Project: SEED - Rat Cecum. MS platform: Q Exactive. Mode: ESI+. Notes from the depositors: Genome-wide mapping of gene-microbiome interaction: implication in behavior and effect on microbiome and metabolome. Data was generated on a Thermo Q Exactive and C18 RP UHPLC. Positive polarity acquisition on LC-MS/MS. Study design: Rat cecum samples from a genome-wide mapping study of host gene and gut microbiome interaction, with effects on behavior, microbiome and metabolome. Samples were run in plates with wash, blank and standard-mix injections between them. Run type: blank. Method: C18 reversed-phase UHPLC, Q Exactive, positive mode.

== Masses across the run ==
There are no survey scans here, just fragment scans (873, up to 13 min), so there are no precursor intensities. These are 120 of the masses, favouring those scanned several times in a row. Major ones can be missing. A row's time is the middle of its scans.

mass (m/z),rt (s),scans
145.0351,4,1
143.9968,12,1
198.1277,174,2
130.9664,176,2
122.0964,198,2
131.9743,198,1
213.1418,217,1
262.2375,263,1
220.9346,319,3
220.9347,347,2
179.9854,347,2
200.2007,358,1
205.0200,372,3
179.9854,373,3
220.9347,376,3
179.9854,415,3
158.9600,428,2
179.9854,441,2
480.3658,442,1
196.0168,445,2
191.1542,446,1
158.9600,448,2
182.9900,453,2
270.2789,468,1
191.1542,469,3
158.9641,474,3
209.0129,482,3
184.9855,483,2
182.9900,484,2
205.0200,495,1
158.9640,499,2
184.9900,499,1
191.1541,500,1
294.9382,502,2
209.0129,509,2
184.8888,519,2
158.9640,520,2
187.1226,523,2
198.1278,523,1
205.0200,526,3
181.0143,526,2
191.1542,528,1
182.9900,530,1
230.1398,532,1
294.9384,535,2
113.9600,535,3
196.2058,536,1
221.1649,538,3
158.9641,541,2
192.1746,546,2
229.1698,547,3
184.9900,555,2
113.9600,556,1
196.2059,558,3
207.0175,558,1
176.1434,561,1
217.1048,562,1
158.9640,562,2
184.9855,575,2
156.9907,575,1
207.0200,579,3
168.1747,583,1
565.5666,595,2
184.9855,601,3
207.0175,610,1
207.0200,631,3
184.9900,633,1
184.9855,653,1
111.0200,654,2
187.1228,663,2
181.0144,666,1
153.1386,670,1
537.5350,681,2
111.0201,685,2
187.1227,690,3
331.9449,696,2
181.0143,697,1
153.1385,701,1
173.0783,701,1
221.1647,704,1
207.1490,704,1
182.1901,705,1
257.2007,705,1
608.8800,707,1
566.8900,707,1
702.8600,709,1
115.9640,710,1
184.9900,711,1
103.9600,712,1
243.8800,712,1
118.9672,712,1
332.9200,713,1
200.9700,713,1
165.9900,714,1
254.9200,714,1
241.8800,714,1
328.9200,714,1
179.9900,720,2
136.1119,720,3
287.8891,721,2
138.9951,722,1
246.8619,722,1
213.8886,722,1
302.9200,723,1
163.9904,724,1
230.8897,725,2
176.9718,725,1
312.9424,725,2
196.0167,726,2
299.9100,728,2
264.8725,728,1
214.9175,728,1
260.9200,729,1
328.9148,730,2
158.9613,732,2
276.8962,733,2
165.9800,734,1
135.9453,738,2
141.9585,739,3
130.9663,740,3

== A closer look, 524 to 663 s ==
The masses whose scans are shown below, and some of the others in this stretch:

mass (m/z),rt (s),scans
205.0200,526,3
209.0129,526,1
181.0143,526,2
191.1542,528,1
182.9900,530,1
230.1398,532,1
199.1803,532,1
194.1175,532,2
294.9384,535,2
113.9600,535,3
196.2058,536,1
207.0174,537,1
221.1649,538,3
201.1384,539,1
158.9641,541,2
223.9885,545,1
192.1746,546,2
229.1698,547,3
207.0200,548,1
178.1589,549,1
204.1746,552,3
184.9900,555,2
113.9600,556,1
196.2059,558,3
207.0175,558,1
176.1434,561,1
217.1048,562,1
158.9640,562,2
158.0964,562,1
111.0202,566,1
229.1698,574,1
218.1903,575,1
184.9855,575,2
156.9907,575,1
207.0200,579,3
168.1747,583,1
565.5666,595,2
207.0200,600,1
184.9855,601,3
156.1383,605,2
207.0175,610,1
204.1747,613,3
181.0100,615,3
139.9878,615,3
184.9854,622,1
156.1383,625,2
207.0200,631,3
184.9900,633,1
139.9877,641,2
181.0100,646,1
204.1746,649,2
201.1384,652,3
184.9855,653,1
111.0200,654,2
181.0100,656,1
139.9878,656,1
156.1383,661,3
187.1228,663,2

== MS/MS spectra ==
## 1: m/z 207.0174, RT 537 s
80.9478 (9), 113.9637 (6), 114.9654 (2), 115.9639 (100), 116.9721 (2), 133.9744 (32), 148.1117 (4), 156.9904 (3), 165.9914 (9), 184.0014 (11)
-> Reads as inorganic or metal-containing ion. Confidence 0.80.

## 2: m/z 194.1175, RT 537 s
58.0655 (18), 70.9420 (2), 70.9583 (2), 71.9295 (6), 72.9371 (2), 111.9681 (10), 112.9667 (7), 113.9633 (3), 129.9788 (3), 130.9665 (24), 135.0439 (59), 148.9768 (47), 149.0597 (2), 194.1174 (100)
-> C11H16NO2+; most likely C11H16NO2 as [M]+. No structure assigned.

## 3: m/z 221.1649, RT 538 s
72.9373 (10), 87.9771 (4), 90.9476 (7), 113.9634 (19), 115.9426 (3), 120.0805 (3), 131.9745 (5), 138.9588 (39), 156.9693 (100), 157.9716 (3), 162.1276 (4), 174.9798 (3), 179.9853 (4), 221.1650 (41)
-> Reads as inorganic or metal-containing ion. Confidence 0.80.

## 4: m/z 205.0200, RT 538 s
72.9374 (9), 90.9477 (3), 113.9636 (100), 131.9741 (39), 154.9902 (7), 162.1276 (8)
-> Reads as inorganic or metal-containing ion. Confidence 0.80.

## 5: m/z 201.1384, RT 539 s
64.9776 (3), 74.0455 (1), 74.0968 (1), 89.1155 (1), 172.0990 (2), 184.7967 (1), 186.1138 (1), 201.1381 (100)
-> Ion formula C13H17N2+; adduct and structure open. This scan alone may not settle the call.

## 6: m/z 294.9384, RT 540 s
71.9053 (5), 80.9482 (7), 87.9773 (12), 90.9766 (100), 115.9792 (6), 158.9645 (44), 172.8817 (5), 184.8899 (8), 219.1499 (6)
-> Reads as salt cluster ion. Confidence 0.80.

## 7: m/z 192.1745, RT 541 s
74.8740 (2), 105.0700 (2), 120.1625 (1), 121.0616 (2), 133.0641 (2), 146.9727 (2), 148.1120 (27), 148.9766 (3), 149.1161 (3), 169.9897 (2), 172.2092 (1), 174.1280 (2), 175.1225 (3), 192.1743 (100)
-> Ion formula C13H22N+; adduct and structure open. This scan alone may not settle the call. Confidence 0.94.
Assigned peaks:
- 105.0700 = C8H9+ (loss of C5H13N)
- 148.1120 = C10H14N+ (loss of C3H8)
- 192.1743 = C13H22N+ (precursor)

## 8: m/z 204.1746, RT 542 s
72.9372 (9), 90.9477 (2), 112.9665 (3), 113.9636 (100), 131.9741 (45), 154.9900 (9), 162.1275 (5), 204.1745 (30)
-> Ion formula probably C14H22N+. The call may need more than this one scan. Much of the strong signal is not assigned to this ion.

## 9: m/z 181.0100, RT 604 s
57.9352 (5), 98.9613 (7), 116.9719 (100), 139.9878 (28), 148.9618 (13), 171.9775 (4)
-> Reads as inorganic or metal-containing ion. Confidence 0.80.

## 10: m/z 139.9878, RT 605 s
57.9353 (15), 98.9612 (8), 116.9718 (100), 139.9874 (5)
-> Reads as inorganic or metal-containing ion. Confidence 0.80.

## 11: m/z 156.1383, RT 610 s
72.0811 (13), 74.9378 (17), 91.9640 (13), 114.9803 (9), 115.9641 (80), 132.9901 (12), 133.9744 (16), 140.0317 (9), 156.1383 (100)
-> C9H18NO+; most likely C9H17NO as [M+H]+. No structure assigned.

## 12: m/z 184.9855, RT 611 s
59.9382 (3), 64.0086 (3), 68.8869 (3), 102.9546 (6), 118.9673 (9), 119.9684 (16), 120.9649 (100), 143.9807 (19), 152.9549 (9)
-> Reads as inorganic or metal-containing ion. Confidence 0.80.

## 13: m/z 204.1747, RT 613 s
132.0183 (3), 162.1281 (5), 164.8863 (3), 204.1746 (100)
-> Ion formula C14H22N+; adduct and structure open.

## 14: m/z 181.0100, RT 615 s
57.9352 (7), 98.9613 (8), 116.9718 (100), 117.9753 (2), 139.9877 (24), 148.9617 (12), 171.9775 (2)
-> Reads as inorganic or metal-containing ion. Confidence 0.80.

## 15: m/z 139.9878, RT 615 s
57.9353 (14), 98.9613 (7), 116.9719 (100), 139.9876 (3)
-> Reads as inorganic or metal-containing ion. Confidence 0.80.

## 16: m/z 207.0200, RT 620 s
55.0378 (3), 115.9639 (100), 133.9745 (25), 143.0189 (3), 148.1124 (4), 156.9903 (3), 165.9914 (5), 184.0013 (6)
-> Reads as inorganic or metal-containing ion. This scan alone may not settle the call. Confidence 0.78.

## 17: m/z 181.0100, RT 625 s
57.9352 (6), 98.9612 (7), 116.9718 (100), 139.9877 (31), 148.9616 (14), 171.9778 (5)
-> Reads as inorganic or metal-containing ion. Confidence 0.80.

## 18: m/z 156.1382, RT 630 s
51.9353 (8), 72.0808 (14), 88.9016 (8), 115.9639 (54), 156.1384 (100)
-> C9H18NO+; most likely C9H17NO as [M+H]+. No structure assigned.

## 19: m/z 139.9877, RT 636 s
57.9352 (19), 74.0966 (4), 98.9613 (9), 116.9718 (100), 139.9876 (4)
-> Reads as inorganic or metal-containing ion. Confidence 0.80.

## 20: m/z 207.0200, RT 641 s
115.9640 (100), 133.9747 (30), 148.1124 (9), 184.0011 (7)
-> Reads as inorganic or metal-containing ion. This scan alone may not settle the call. Confidence 0.78.

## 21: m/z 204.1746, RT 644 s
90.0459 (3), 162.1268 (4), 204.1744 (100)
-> Ion formula C14H22N+; adduct and structure open. This scan alone may not settle the call. Confidence 0.97.
Assigned peaks:
- 90.0459 = C7H6+•
- 162.1268 = C11H16N+ (loss of C3H6)
- 204.1744 = C14H22N+ (precursor)

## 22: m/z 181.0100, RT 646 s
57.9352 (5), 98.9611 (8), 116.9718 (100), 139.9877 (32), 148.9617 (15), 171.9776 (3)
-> Reads as inorganic or metal-containing ion. Confidence 0.80.

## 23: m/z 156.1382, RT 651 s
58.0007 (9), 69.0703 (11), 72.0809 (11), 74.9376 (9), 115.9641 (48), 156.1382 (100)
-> C9H18NO+; most likely C9H17NO as [M+H]+. No structure assigned.

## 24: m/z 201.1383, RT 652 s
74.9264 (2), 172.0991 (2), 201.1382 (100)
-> C13H17N2+; most likely C13H16N2 as [M+H]+. No structure assigned. This scan alone may not settle the call. Confidence 0.85.
Assigned peaks:
- 172.0991 = C11H12N2+•
- 201.1382 = C13H17N2+ (precursor)

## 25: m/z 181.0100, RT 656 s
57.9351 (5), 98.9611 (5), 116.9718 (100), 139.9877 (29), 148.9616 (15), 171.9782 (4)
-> Reads as inorganic or metal-containing ion. Confidence 0.80.

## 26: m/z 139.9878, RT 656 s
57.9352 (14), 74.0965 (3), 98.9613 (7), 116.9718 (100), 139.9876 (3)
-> Reads as inorganic or metal-containing ion. This scan alone may not settle the call. Confidence 0.78.

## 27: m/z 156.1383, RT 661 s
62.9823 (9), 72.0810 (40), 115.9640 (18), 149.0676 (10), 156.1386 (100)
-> C9H18NO+; most likely C9H17NO as [M+H]+. No structure assigned. Confidence 0.83.
Assigned peaks:
- 72.0810 = C4H10N+ (loss of C5H8O)
- 156.1386 = C9H18NO+ (precursor)

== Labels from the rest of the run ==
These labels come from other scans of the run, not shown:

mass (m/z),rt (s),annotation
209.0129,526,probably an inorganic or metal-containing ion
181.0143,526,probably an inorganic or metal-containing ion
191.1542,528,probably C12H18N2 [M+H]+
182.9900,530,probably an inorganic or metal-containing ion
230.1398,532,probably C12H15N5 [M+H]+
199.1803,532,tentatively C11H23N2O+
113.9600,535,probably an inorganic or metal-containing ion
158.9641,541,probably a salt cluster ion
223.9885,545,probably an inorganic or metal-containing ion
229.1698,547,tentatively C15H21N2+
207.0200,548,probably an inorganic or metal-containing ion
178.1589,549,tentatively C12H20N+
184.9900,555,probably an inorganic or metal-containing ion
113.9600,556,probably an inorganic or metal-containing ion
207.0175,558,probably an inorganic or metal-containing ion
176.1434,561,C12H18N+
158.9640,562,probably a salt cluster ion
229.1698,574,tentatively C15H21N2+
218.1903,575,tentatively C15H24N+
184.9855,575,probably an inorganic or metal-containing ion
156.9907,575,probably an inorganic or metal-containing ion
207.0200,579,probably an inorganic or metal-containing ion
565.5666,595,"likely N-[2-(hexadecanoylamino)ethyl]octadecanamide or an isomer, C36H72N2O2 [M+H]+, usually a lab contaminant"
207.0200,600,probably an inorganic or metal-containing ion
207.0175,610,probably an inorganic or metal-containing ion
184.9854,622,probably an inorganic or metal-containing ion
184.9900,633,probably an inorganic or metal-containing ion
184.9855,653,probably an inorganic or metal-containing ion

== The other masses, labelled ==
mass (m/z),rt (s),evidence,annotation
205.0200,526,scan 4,probably an inorganic or metal-containing ion
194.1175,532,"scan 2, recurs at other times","probably C11H16NO2 [M]+ (perhaps background, or a peak's tail)"
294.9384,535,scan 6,probably a salt cluster ion
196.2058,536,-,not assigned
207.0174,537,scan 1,probably an inorganic or metal-containing ion
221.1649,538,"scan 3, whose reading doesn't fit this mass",not assigned
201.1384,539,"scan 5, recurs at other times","probably C13H17N2+ (perhaps background, or a peak's tail)"
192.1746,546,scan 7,probably C13H22N+
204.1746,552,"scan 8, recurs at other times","tentatively C14H22N+ (the spectrum may be mixed) (perhaps background, or a peak's tail)"
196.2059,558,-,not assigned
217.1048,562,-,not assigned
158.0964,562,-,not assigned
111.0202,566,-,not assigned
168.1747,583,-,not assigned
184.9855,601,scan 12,probably an inorganic or metal-containing ion
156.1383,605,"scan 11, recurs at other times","probably C9H17NO [M+H]+ (perhaps background, or a peak's tail)"
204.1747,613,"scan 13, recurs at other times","probably C14H22N+ (perhaps background, or a peak's tail)"
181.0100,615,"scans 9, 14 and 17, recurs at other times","probably an inorganic or metal-containing ion (perhaps background, or a peak's tail)"
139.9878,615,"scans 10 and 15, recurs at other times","probably an inorganic or metal-containing ion (perhaps background, or a peak's tail)"
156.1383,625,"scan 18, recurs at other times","probably C9H17NO [M+H]+ (perhaps background, or a peak's tail)"
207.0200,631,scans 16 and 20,probably an inorganic or metal-containing ion
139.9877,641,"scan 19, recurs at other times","probably an inorganic or metal-containing ion (perhaps background, or a peak's tail)"
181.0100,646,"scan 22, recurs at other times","probably an inorganic or metal-containing ion (perhaps background, or a peak's tail)"
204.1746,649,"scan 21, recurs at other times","probably C14H22N+ (perhaps background, or a peak's tail)"
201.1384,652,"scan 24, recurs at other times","probably C13H16N2 [M+H]+ (perhaps background, or a peak's tail)"
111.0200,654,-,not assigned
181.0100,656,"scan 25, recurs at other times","probably an inorganic or metal-containing ion (perhaps background, or a peak's tail)"
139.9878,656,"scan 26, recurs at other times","probably an inorganic or metal-containing ion (perhaps background, or a peak's tail)"
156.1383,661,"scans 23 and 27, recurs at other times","probably C9H17NO [M+H]+ (perhaps background, or a peak's tail)"
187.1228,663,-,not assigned